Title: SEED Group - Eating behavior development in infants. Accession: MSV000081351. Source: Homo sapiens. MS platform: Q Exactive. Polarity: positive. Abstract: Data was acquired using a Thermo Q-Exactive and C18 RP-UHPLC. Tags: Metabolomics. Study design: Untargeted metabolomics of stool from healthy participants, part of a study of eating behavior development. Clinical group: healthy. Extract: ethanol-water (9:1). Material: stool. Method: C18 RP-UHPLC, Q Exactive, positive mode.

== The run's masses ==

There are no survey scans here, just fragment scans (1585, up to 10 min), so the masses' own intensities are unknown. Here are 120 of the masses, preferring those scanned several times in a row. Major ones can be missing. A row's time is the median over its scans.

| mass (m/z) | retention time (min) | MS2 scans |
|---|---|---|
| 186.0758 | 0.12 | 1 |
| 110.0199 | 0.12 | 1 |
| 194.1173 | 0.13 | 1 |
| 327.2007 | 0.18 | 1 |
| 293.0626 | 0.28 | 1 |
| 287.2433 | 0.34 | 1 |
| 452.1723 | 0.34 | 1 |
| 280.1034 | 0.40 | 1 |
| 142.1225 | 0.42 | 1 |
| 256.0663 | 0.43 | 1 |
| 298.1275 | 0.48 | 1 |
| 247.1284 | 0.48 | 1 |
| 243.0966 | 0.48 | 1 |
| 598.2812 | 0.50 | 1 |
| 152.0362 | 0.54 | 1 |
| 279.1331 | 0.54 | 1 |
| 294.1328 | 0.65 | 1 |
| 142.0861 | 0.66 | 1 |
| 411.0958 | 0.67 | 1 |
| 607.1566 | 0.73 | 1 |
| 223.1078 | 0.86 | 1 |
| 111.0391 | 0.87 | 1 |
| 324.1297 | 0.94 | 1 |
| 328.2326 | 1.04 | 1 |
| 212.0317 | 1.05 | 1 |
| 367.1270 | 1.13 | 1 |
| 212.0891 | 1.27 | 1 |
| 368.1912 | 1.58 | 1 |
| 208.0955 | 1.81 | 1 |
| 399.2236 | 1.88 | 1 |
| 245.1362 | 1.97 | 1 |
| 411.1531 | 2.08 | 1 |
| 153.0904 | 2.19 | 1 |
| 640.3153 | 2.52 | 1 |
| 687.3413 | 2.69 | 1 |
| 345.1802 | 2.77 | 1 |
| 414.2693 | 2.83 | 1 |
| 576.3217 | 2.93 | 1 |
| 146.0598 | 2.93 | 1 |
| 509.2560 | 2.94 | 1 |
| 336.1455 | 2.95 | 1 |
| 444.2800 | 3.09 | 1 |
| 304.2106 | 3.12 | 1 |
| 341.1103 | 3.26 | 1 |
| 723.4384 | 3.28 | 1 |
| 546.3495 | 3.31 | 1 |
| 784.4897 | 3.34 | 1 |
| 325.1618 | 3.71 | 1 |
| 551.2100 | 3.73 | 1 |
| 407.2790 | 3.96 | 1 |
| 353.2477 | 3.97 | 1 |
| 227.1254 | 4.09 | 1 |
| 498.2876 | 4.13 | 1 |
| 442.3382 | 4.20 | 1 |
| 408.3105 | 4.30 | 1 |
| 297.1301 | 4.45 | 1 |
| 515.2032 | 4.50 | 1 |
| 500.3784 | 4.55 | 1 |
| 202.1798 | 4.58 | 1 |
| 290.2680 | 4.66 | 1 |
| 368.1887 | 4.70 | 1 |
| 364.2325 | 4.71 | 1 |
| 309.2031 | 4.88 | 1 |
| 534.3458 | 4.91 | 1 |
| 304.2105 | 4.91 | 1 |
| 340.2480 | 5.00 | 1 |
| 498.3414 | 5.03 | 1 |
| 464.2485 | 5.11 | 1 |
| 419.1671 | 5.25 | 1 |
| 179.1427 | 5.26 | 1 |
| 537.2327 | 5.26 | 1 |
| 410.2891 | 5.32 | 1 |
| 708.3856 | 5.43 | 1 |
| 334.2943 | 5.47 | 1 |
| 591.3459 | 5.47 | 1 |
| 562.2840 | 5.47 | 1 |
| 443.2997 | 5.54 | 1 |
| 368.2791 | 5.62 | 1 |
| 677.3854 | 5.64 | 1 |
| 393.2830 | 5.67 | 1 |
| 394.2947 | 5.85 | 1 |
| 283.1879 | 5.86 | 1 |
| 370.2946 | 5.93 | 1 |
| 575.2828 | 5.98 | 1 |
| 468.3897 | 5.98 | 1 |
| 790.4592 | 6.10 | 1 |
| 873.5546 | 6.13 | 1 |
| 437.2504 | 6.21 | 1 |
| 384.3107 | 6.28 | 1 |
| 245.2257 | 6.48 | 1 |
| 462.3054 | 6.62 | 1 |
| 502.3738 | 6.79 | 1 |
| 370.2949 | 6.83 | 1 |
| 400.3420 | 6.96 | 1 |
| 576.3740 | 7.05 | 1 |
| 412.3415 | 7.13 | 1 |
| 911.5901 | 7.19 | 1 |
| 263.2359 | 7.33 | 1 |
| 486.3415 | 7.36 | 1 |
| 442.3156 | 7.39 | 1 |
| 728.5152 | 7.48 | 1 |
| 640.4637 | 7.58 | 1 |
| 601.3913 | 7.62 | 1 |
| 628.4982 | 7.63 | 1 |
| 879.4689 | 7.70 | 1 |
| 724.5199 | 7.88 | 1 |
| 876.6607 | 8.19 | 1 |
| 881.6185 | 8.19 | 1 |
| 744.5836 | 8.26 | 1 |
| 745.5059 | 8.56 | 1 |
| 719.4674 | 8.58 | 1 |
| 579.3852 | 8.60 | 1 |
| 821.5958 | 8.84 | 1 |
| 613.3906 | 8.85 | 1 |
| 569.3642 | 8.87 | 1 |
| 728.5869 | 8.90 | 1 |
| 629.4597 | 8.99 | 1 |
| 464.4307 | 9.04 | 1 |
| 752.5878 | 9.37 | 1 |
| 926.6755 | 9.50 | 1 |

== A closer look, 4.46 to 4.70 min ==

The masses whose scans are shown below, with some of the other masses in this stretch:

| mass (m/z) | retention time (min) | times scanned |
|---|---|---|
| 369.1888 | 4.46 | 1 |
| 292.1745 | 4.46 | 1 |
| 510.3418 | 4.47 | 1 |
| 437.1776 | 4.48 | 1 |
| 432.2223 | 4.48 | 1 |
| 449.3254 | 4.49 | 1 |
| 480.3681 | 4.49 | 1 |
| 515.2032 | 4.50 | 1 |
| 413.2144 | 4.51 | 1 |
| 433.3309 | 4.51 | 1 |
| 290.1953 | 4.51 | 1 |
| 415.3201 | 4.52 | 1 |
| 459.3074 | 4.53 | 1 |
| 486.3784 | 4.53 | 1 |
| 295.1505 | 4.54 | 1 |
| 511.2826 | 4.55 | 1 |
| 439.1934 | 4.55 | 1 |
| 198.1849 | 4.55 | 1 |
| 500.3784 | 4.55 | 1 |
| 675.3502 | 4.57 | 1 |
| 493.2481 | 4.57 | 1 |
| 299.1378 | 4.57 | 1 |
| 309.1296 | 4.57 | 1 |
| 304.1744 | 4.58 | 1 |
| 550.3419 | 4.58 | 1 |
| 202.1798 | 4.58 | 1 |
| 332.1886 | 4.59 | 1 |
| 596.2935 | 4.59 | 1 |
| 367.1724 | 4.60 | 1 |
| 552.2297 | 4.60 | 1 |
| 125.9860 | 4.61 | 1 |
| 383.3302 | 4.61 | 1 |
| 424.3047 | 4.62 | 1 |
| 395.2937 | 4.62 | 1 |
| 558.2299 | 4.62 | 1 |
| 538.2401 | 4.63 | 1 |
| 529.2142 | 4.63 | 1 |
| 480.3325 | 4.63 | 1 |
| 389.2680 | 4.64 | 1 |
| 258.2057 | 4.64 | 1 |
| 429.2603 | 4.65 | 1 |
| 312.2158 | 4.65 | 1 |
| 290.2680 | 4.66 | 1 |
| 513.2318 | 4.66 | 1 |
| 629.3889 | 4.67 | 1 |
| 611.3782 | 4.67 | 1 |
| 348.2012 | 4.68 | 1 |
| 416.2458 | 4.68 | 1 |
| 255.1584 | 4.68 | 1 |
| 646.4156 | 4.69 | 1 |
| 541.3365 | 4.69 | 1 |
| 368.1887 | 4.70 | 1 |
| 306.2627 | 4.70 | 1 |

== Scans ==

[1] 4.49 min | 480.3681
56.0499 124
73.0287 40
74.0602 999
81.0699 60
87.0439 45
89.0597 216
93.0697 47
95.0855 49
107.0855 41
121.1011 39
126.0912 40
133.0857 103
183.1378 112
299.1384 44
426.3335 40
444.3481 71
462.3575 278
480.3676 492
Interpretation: Likely formula C28H49NO5 ([M+H]+, ion C28H50NO5+). Confidence 0.79. Class: Steroids and steroid derivatives.
Assigned peaks: 56.0499: C3H6N+; 74.0602: C3H8NO+; 81.0699: C6H9+; 87.0439: C4H7O2+; 93.0697: C7H9+; 95.0855: C7H11+; 107.0855: C8H11+; 183.1378: C11H19O2+; 444.3481: C28H46NO3+ (2 H2O lost); 462.3575: C28H48NO4+ (H2O lost); 480.3676: precursor

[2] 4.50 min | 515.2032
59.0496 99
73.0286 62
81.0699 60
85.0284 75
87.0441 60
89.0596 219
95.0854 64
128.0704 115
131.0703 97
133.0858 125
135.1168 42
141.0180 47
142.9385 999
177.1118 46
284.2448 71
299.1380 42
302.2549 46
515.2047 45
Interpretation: Low-mass fragments fit 131.0703 C6H11O3+, 95.0854 C7H11+, 89.0596 C4H9O2+, 87.0441 C4H7O2+, 85.0284 C4H5O2+, 81.0699 C6H9+, 73.0286 C3H5O2+, 59.0496 C3H7O+. Possible markers: 89.0596 (polyethylene glycol unit). No formula scored well. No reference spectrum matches.

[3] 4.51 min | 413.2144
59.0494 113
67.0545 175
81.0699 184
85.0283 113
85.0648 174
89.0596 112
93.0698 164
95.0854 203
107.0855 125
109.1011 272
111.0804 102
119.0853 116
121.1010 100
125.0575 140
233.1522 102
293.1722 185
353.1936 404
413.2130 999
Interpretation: Precursor loses C2H4O2 to 353.1936, C6H12O6 to 233.1522. Low-mass fragments fit 121.1010 C9H13+, 119.0853 C9H11+, 109.1011 C8H13+, 107.0855 C8H11+, 95.0854 C7H11+, 93.0698 C7H9+, 89.0596 C4H9O2+, 85.0283 C4H5O2+, 81.0699 C6H9+, 67.0545 C5H7+, 59.0494 C3H7O+. Possible markers: 89.0596 (polyethylene glycol unit). Candidate ion formulas, none certain: C19H34NaO8+, score 0.21. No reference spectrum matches.

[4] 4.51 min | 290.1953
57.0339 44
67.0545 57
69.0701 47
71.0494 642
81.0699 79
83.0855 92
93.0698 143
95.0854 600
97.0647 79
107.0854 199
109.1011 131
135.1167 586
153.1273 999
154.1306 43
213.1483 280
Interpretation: Likely formula C14H24O5 ([M+NH4]+, ion C14H28NO5+). Confidence 0.83.
Assigned peaks: 57.0339: C3H5O+; 67.0545: C5H7+; 69.0701: C5H9+; 71.0494: C4H7O+; 81.0699: C6H9+; 83.0855: C6H11+; 93.0698: C7H9+; 95.0854: C7H11+; 97.0647: C6H9O+; 107.0854: C8H11+; 109.1011: C8H13+; 135.1167: C10H15+; 153.1273: C10H17O+; 213.1483: C12H21O3+ (C2H7NO2 lost)

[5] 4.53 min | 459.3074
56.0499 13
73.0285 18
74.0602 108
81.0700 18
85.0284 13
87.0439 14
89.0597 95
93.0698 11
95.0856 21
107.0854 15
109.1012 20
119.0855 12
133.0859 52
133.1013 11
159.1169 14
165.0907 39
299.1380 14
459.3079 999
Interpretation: Likely formula C26H44O5 ([M+Na]+, ion C26H44NaO5+). This ion alone may not settle the call. Confidence 0.80.
Assigned peaks: 73.0285: C3H5O2+; 81.0700: C6H9+; 85.0284: C4H5O2+; 87.0439: C4H7O2+; 93.0698: C7H9+; 95.0856: C7H11+; 107.0854: C8H11+; 109.1012: C8H13+; 119.0855: C9H11+; 159.1169: C12H15+; 165.0907: C10H13O2+; 459.3079: precursor

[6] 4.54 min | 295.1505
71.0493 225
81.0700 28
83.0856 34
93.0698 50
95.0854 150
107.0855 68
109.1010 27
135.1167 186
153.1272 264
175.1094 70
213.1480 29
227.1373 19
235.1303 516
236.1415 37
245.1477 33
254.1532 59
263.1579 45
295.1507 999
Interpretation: Elutes with scan 4, and the two masses fit one molecule, C14H24O5, as [M+NH4]+ there and [M+Na]+ here. The ion is then C14H24NaO5+.
Assigned peaks: 71.0493: C4H7O+; 81.0700: C6H9+; 83.0856: C6H11+; 93.0698: C7H9+; 95.0854: C7H11+; 107.0855: C8H11+; 109.1010: C8H13+; 135.1167: C10H15+; 153.1272: C10H17O+; 175.1094: C10H16NaO+; 213.1480: C12H21O3+ (C2H3NaO2 lost); 235.1303: C12H20NaO3+ (C2H4O2 lost); 295.1507: precursor

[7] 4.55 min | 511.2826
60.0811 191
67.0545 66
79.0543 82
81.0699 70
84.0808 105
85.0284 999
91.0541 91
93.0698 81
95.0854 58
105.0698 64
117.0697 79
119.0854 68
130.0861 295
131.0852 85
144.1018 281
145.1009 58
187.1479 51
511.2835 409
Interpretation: Low-mass fragments fit 145.1009 C11H13+, 131.0852 C10H11+, 119.0854 C9H11+, 117.0697 C9H9+, 105.0698 C8H9+, 95.0854 C7H11+, 93.0698 C7H9+, 91.0541 C7H7+, 85.0284 C4H5O2+, 84.0808 C5H10N+, 81.0699 C6H9+, 79.0543 C6H7+, 67.0545 C5H7+, 60.0811 C3H10N+. Possible markers: 85.0284 (the acylcarnitine marker). Candidate ion formulas, none certain: C26H43N2O6S+, score 0.33. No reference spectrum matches.

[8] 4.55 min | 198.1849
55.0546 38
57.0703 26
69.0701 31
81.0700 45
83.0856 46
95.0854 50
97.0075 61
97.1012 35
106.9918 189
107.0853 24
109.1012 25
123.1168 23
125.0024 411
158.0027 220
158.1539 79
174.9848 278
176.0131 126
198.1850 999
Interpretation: Tentative composition C12H24NO+. Much of the strong signal is not assigned to this ion.

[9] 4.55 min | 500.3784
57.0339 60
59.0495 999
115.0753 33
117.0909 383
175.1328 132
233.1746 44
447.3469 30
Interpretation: Likely PPG (8), CC(O)COC(C)COC(C)COC(C)COC(C)COC(C)COC(C)COC(C)CO (C24H50O9, [M+NH4]+). Confidence 0.72. Class: Organooxygen compounds.
Assigned peaks: 57.0339: C3H5O+; 59.0495: C3H7O+; 117.0909: C6H13O2+; 175.1328: C9H19O3+; 233.1746: C12H25O4+
Chance of each structure for C24H50O9 [M+NH4]+: PPG (8), CC(O)COC(C)COC(C)COC(C)COC(C)COC(C)COC(C)COC(C)CO, p=0.72; CC(O)COC(C)COC(C)COC(C)COCC(C)OCC(C)OCC(C)OCC(C)O, p=0.06; other, p=0.22

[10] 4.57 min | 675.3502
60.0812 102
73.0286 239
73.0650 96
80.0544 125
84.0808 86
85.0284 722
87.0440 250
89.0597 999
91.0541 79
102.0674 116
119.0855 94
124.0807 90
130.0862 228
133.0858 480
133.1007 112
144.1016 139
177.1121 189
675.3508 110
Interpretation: Low-mass fragments fit 119.0855 C9H11+, 91.0541 C7H7+, 89.0597 C4H9O2+, 87.0440 C4H7O2+, 85.0284 C4H5O2+, 84.0808 C5H10N+, 73.0650 C4H9O+, 73.0286 C3H5O2+, 60.0812 C3H10N+. Possible markers: 89.0597 (polyethylene glycol unit), 85.0284 (the acylcarnitine marker). No formula scored well. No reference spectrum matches.

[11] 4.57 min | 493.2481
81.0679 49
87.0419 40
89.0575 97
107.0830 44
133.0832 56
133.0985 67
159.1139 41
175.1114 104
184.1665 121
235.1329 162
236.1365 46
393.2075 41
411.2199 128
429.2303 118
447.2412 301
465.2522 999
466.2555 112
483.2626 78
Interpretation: Precursor loses CO to 465.2522, CH2O2 to 447.2412. No formula scored well. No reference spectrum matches.

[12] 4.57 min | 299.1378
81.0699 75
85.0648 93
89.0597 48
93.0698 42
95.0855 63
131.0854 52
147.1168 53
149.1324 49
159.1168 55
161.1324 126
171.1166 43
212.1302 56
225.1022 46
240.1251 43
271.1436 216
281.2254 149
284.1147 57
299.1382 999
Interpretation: Tentative composition C17H19N2O3+. This spectrum alone may not be enough to confirm it. Confidence 0.66.
Assigned peaks: 81.0699: C6H9+; 85.0648: C5H9O+; 93.0698: C7H9+; 95.0855: C7H11+; 131.0854: C10H11+; 147.1168: C11H15+; 159.1168: C12H15+; 171.1166: C13H15+; 212.1302: C14H16N2+•; 225.1022: C14H13N2O+ (C3H6O2 lost); 240.1251: C15H16N2O+•; 271.1436: C16H19N2O2+ (CO lost); 284.1147: C16H16N2O3+•; 299.1382: precursor

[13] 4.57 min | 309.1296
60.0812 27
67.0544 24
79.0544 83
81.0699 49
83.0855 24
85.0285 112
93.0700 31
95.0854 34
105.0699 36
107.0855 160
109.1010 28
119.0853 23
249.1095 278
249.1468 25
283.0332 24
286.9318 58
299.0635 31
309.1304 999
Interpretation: Tentative composition C14H22NaO6+. Confidence 0.56.
Assigned peaks: 67.0544: C5H7+; 79.0544: C6H7+; 81.0699: C6H9+; 83.0855: C6H11+; 85.0285: C4H5O2+; 93.0700: C7H9+; 95.0854: C7H11+; 105.0699: C8H9+; 107.0855: C8H11+; 109.1010: C8H13+; 119.0853: C9H11+; 249.1095: C12H18NaO4+ (C2H4O2 lost); 309.1304: precursor

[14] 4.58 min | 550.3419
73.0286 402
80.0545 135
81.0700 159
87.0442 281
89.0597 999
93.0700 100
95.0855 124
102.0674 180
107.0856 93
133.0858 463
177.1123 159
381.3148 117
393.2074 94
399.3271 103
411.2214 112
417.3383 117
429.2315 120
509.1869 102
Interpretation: Tentative composition C27H52NO8S+. This ion alone may not settle the call. Confidence 0.68.
Assigned peaks: 73.0286: C3H5O2+; 81.0700: C6H9+; 87.0442: C4H7O2+; 93.0700: C7H9+; 95.0855: C7H11+; 107.0856: C8H11+; 399.3271: C24H47O2S+; 417.3383: C24H49O3S+

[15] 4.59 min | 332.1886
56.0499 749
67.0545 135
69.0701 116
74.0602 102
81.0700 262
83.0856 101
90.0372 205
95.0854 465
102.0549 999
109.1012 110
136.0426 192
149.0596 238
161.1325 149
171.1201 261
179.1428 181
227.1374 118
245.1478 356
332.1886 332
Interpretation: Ion formula C16H30NO4S+; adduct and structure open. Confidence 1.00. Class: Carboxylic acids and derivatives.
Assigned peaks: 56.0499: C3H6N+; 67.0545: C5H7+; 69.0701: C5H9+; 74.0602: C3H8NO+; 81.0700: C6H9+; 83.0856: C6H11+; 90.0372: C3H8NS+; 95.0854: C7H11+; 102.0549: C4H8NO2+; 109.1012: C8H13+; 136.0426: C4H10NO2S+; 149.0596: C9H9O2+; 161.1325: C12H17+; 171.1201: C10H19S+; 179.1428: C12H19O+; 332.1886: precursor

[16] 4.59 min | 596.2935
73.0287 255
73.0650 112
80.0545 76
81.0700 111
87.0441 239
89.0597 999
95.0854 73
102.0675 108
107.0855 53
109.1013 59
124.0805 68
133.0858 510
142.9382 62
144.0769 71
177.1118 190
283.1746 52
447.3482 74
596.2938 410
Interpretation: Low-mass fragments fit 109.1013 C8H13+, 107.0855 C8H11+, 95.0854 C7H11+, 89.0597 C4H9O2+, 87.0441 C4H7O2+, 81.0700 C6H9+, 73.0650 C4H9O+, 73.0287 C3H5O2+. Possible markers: 89.0597 (polyethylene glycol unit). No formula scored well. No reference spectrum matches.

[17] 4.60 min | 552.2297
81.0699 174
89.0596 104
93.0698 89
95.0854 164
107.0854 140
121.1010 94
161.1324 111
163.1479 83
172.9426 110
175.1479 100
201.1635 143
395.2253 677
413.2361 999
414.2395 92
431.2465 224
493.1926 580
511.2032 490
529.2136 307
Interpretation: Low-mass fragments fit 163.1479 C12H19+, 161.1324 C12H17+, 121.1010 C9H13+, 107.0854 C8H11+, 95.0854 C7H11+, 93.0698 C7H9+, 89.0596 C4H9O2+, 81.0699 C6H9+. Candidate ion formulas, none certain: C28H39KN3O4S+, score 0.46. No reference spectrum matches.

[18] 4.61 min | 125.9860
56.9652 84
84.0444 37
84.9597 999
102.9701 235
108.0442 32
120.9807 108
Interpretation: Probably not a sample metabolite as such: calcium adduct ion, CaC3H4NO2+. Confidence 0.65.

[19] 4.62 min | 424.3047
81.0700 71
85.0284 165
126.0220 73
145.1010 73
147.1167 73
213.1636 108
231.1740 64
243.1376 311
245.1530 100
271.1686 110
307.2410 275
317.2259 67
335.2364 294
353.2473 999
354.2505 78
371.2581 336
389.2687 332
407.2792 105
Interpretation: Tentatively 3-alpha-7-beta-12-keto, CC(CCC(=O)O)C1CCC2C3C(O)CC4CC(O)CCC4(C)C3CC(=O)C12C (C24H38O5, [M+NH4]+). Confidence 0.55. Class: Steroids and steroid derivatives.
Assigned peaks: 81.0700: C6H9+; 85.0284: C4H5O2+; 145.1010: C11H13+; 147.1167: C11H15+; 213.1636: C16H21+; 231.1740: C16H23O+; 307.2410: C23H31+; 335.2364: C24H31O+; 353.2473: C24H33O2+; 371.2581: C24H35O3+ (2 H2O + NH3 lost); 389.2687: C24H37O4+ (H2O + NH3 lost); 407.2792: C24H39O5+ (NH3 lost)
Chance of each structure for C24H38O5 [M+NH4]+: 3-alpha-7-beta-12-keto, CC(CCC(=O)O)C1CCC2C3C(O)CC4CC(O)CCC4(C)C3CC(=O)C12C, p=0.55; other, p=0.45

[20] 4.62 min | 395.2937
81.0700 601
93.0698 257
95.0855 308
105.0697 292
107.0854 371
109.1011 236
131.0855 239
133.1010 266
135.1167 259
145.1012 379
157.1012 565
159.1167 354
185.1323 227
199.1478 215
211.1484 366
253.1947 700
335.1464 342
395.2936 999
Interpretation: Ion formula C27H39O2+; adduct and structure open. Confidence 1.00. Class: Steroids and steroid derivatives.
Assigned peaks: 81.0700: C6H9+; 93.0698: C7H9+; 95.0855: C7H11+; 105.0697: C8H9+; 107.0854: C8H11+; 109.1011: C8H13+; 131.0855: C10H11+; 135.1167: C10H15+; 145.1012: C11H13+; 157.1012: C12H13+; 159.1167: C12H15+; 185.1323: C14H17+; 199.1478: C15H19+; 211.1484: C16H19+; 253.1947: C19H25+; 395.2936: precursor

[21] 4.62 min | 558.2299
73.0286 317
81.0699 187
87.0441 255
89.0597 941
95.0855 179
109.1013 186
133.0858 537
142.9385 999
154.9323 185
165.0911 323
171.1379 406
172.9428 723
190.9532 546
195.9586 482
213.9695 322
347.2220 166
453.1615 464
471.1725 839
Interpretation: Low-mass fragments fit 109.1013 C8H13+, 95.0855 C7H11+, 89.0597 C4H9O2+, 87.0441 C4H7O2+, 81.0699 C6H9+, 73.0286 C3H5O2+. Possible markers: 89.0597 (polyethylene glycol unit). No formula scored well. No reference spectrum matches.

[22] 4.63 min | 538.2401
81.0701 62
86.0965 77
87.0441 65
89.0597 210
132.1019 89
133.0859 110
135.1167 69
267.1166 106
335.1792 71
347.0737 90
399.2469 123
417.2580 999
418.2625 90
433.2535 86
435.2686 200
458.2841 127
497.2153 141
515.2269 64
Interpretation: Precursor loses SO3 to 458.2841. Low-mass fragments fit 135.1167 C10H15+, 132.1019 C6H14NO2+, 89.0597 C4H9O2+, 87.0441 C4H7O2+, 86.0965 C5H12N+, 81.0701 C6H9+. Possible markers: 89.0597 (polyethylene glycol unit). No formula scored well. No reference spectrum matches.

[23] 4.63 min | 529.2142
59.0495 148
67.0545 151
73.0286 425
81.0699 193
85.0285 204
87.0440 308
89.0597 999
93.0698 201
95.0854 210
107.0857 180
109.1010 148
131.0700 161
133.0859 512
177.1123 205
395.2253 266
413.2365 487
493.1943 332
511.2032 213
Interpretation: Precursor loses H2O to 511.2032, 2 H2O to 493.1943. Candidate ion formulas, none certain: C21H37O15+, score 0.70; C20H38N2O12P+, score 0.12. The first would be C21H36O15 as [M+H]+. Assuming C21H37O15+: assigned ions: 511.2032 C21H35O14+, 413.2365 C18H37O10+, 395.2253 C18H35O9+, 177.1123 C8H17O4+, 131.0700 C6H11O3+, 109.1010 C8H13+, 107.0857 C8H11+, 95.0854 C7H11+, 93.0698 C7H9+, 89.0597 C4H9O2+, 87.0440 C4H7O2+, 85.0285 C4H5O2+, 81.0699 C6H9+, 73.0286 C3H5O2+, 67.0545 C5H7+, 59.0495 C3H7O+. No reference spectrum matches.

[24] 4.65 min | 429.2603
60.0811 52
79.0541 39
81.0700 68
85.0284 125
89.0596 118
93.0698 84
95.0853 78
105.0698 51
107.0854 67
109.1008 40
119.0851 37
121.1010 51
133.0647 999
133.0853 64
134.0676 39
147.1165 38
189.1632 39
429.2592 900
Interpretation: Elutes with scan 19, and the two masses fit one molecule, C24H38O5, as [M+NH4]+ there and [M+Na]+ here. The ion is then C24H38NaO5+.
Assigned peaks: 81.0700: C6H9+; 85.0284: C4H5O2+; 93.0698: C7H9+; 95.0853: C7H11+; 105.0698: C8H9+; 107.0854: C8H11+; 121.1010: C9H13+; 133.0647: C9H9O+; 429.2592: precursor

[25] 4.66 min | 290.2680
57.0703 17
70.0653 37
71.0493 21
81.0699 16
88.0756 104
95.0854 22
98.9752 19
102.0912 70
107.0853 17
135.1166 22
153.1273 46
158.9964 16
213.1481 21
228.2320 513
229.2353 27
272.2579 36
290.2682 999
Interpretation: [M+H]+ of C16H35NO3; probably 2-[decyl-[2-(2-hydroxyethoxy)ethyl]amino]ethanol, CCCCCCCCCCN(CCO)CCOCCO or a near isomer. Confidence 0.73. Class: Organonitrogen compounds.
Assigned peaks: 70.0653: C4H8N+; 71.0493: C4H7O+; 88.0756: C4H10NO+; 95.0854: C7H11+; 102.0912: C5H12NO+; 135.1166: C10H15+; 153.1273: C10H17O+; 228.2320: C14H30NO+ (C2H6O2 lost); 272.2579: C16H34NO2+ (H2O lost); 290.2682: precursor

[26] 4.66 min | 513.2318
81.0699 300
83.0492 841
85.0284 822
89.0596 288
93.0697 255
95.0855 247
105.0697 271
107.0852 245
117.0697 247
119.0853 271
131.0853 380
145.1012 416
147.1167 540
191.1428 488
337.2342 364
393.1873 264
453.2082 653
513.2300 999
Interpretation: Tentative composition C23H38NaO11+. This ion alone may not settle the call. Confidence 0.61.
Assigned peaks: 81.0699: C6H9+; 83.0492: C5H7O+; 85.0284: C4H5O2+; 89.0596: C4H9O2+; 93.0697: C7H9+; 95.0855: C7H11+; 105.0697: C8H9+; 107.0852: C8H11+; 117.0697: C9H9+; 119.0853: C9H11+; 131.0853: C10H11+; 145.1012: C11H13+; 147.1167: C11H15+; 191.1428: C13H19O+; 337.2342: C18H34NaO4+; 393.1873: C19H30NaO7+; 453.2082: C21H34NaO9+ (C2H4O2 lost); 513.2300: precursor

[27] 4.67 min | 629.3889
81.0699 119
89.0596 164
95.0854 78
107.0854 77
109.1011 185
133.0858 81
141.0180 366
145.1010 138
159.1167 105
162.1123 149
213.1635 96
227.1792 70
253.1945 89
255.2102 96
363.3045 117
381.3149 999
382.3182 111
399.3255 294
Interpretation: Likely formula C33H56O11 ([M+H]+, ion C33H57O11+). Much of the strong signal is not assigned to this ion.

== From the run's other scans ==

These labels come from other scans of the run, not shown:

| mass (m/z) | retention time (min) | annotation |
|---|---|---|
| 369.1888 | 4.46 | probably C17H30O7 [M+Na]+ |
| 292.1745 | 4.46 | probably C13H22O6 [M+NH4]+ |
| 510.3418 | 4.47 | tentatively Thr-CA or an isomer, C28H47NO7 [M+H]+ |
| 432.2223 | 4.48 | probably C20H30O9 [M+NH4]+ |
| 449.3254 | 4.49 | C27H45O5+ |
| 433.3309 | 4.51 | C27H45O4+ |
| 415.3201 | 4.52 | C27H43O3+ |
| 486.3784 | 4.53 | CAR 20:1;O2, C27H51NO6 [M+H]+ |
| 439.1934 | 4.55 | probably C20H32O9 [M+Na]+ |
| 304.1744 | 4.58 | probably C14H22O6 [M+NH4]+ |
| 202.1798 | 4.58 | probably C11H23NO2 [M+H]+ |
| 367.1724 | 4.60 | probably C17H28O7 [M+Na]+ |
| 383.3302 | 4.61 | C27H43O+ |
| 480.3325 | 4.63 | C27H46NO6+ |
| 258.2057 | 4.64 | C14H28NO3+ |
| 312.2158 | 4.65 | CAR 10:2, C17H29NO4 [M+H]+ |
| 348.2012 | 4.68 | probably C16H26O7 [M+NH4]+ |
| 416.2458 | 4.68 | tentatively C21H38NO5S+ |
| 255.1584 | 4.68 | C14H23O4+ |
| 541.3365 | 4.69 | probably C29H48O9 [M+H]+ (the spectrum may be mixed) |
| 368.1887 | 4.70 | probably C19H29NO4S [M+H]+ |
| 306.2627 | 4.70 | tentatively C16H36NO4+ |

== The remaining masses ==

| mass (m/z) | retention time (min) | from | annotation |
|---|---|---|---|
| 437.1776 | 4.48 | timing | probably [M+Na]+ of the molecule that gives 432.2223 (C20H30O9) |
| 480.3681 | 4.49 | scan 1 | probably C28H49NO5 [M+H]+ |
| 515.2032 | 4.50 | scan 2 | no label |
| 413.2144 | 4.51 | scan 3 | no label |
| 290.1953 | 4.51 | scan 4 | probably C14H24O5 [M+NH4]+ |
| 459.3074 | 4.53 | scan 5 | probably C26H44O5 [M+Na]+ |
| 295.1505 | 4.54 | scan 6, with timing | probably [M+Na]+ of the molecule that gives 290.1953 (C14H24O5) |
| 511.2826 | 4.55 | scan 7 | no label |
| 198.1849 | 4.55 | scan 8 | tentatively C12H24NO+ (the spectrum may be mixed) |
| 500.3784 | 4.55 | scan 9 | likely PPG (8), C24H50O9 [M+NH4]+, usually a lab contaminant |
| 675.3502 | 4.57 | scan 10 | no label |
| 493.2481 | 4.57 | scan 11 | no label |
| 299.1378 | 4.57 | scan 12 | tentatively C17H19N2O3+ |
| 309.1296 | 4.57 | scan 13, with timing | probably [M+Na]+ of the molecule that gives 304.1744 (C14H22O6) |
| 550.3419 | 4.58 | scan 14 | tentatively C27H52NO8S+ |
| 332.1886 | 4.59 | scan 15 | C16H30NO4S+ |
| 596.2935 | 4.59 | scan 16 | no label |
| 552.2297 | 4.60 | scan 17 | no label |
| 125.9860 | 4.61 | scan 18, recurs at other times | probably a calcium adduct ion (perhaps background, or a peak's tail) |
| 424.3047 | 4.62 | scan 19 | tentatively 3-alpha-7-beta-12-keto, C24H38O5 [M+NH4]+ |
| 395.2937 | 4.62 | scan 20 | C27H39O2+ |
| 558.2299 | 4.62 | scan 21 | no label |
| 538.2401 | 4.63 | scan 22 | no label |
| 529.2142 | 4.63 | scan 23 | no label |
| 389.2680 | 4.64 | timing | probably [M+H-H2O]+ of the molecule that gives 424.3047 (tentatively 3-alpha-7-beta-12-keto) |
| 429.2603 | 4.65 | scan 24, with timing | probably [M+Na]+ of the molecule that gives 424.3047 (tentatively 3-alpha-7-beta-12-keto) |
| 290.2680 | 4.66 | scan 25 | likely 2-[decyl-[2-(2-hydroxyethoxy)ethyl]amino]ethanol or an isomer, C16H35NO3 [M+H]+, usually a lab contaminant |
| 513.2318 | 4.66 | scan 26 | tentatively C23H38NaO11+ |
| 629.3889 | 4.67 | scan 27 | probably C33H56O11 [M+H]+ (the spectrum may be mixed) |
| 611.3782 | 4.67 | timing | probably [M+H-H2O]+ of the molecule that gives 629.3889 (C33H56O11) |
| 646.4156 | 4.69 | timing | probably [M+NH4]+ of the molecule that gives 629.3889 (C33H56O11) |

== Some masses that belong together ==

- At 4.48 min, 2 masses probably come from one molecule, C20H30O9: 432.2223 [M+NH4]+ and 437.1776 [M+Na]+.
- At 4.51 min, 2 masses probably come from one molecule, C14H24O5: 290.1953 [M+NH4]+ and 295.1505 [M+Na]+.
- At 4.58 min, 2 masses probably come from one molecule, C14H22O6: 304.1744 [M+NH4]+ and 309.1296 [M+Na]+.
- At 4.62 min, 3 masses probably come from one molecule, tentatively 3-alpha-7-beta-12-keto (C24H38O5): 424.3047 [M+NH4]+, 429.2603 [M+Na]+ and 389.2680 [M+H-H2O]+.
- At 4.67 min, 3 masses probably come from one molecule, C33H56O11: 629.3889 [M+H]+, 646.4156 [M+NH4]+ and 611.3782 [M+H-H2O]+.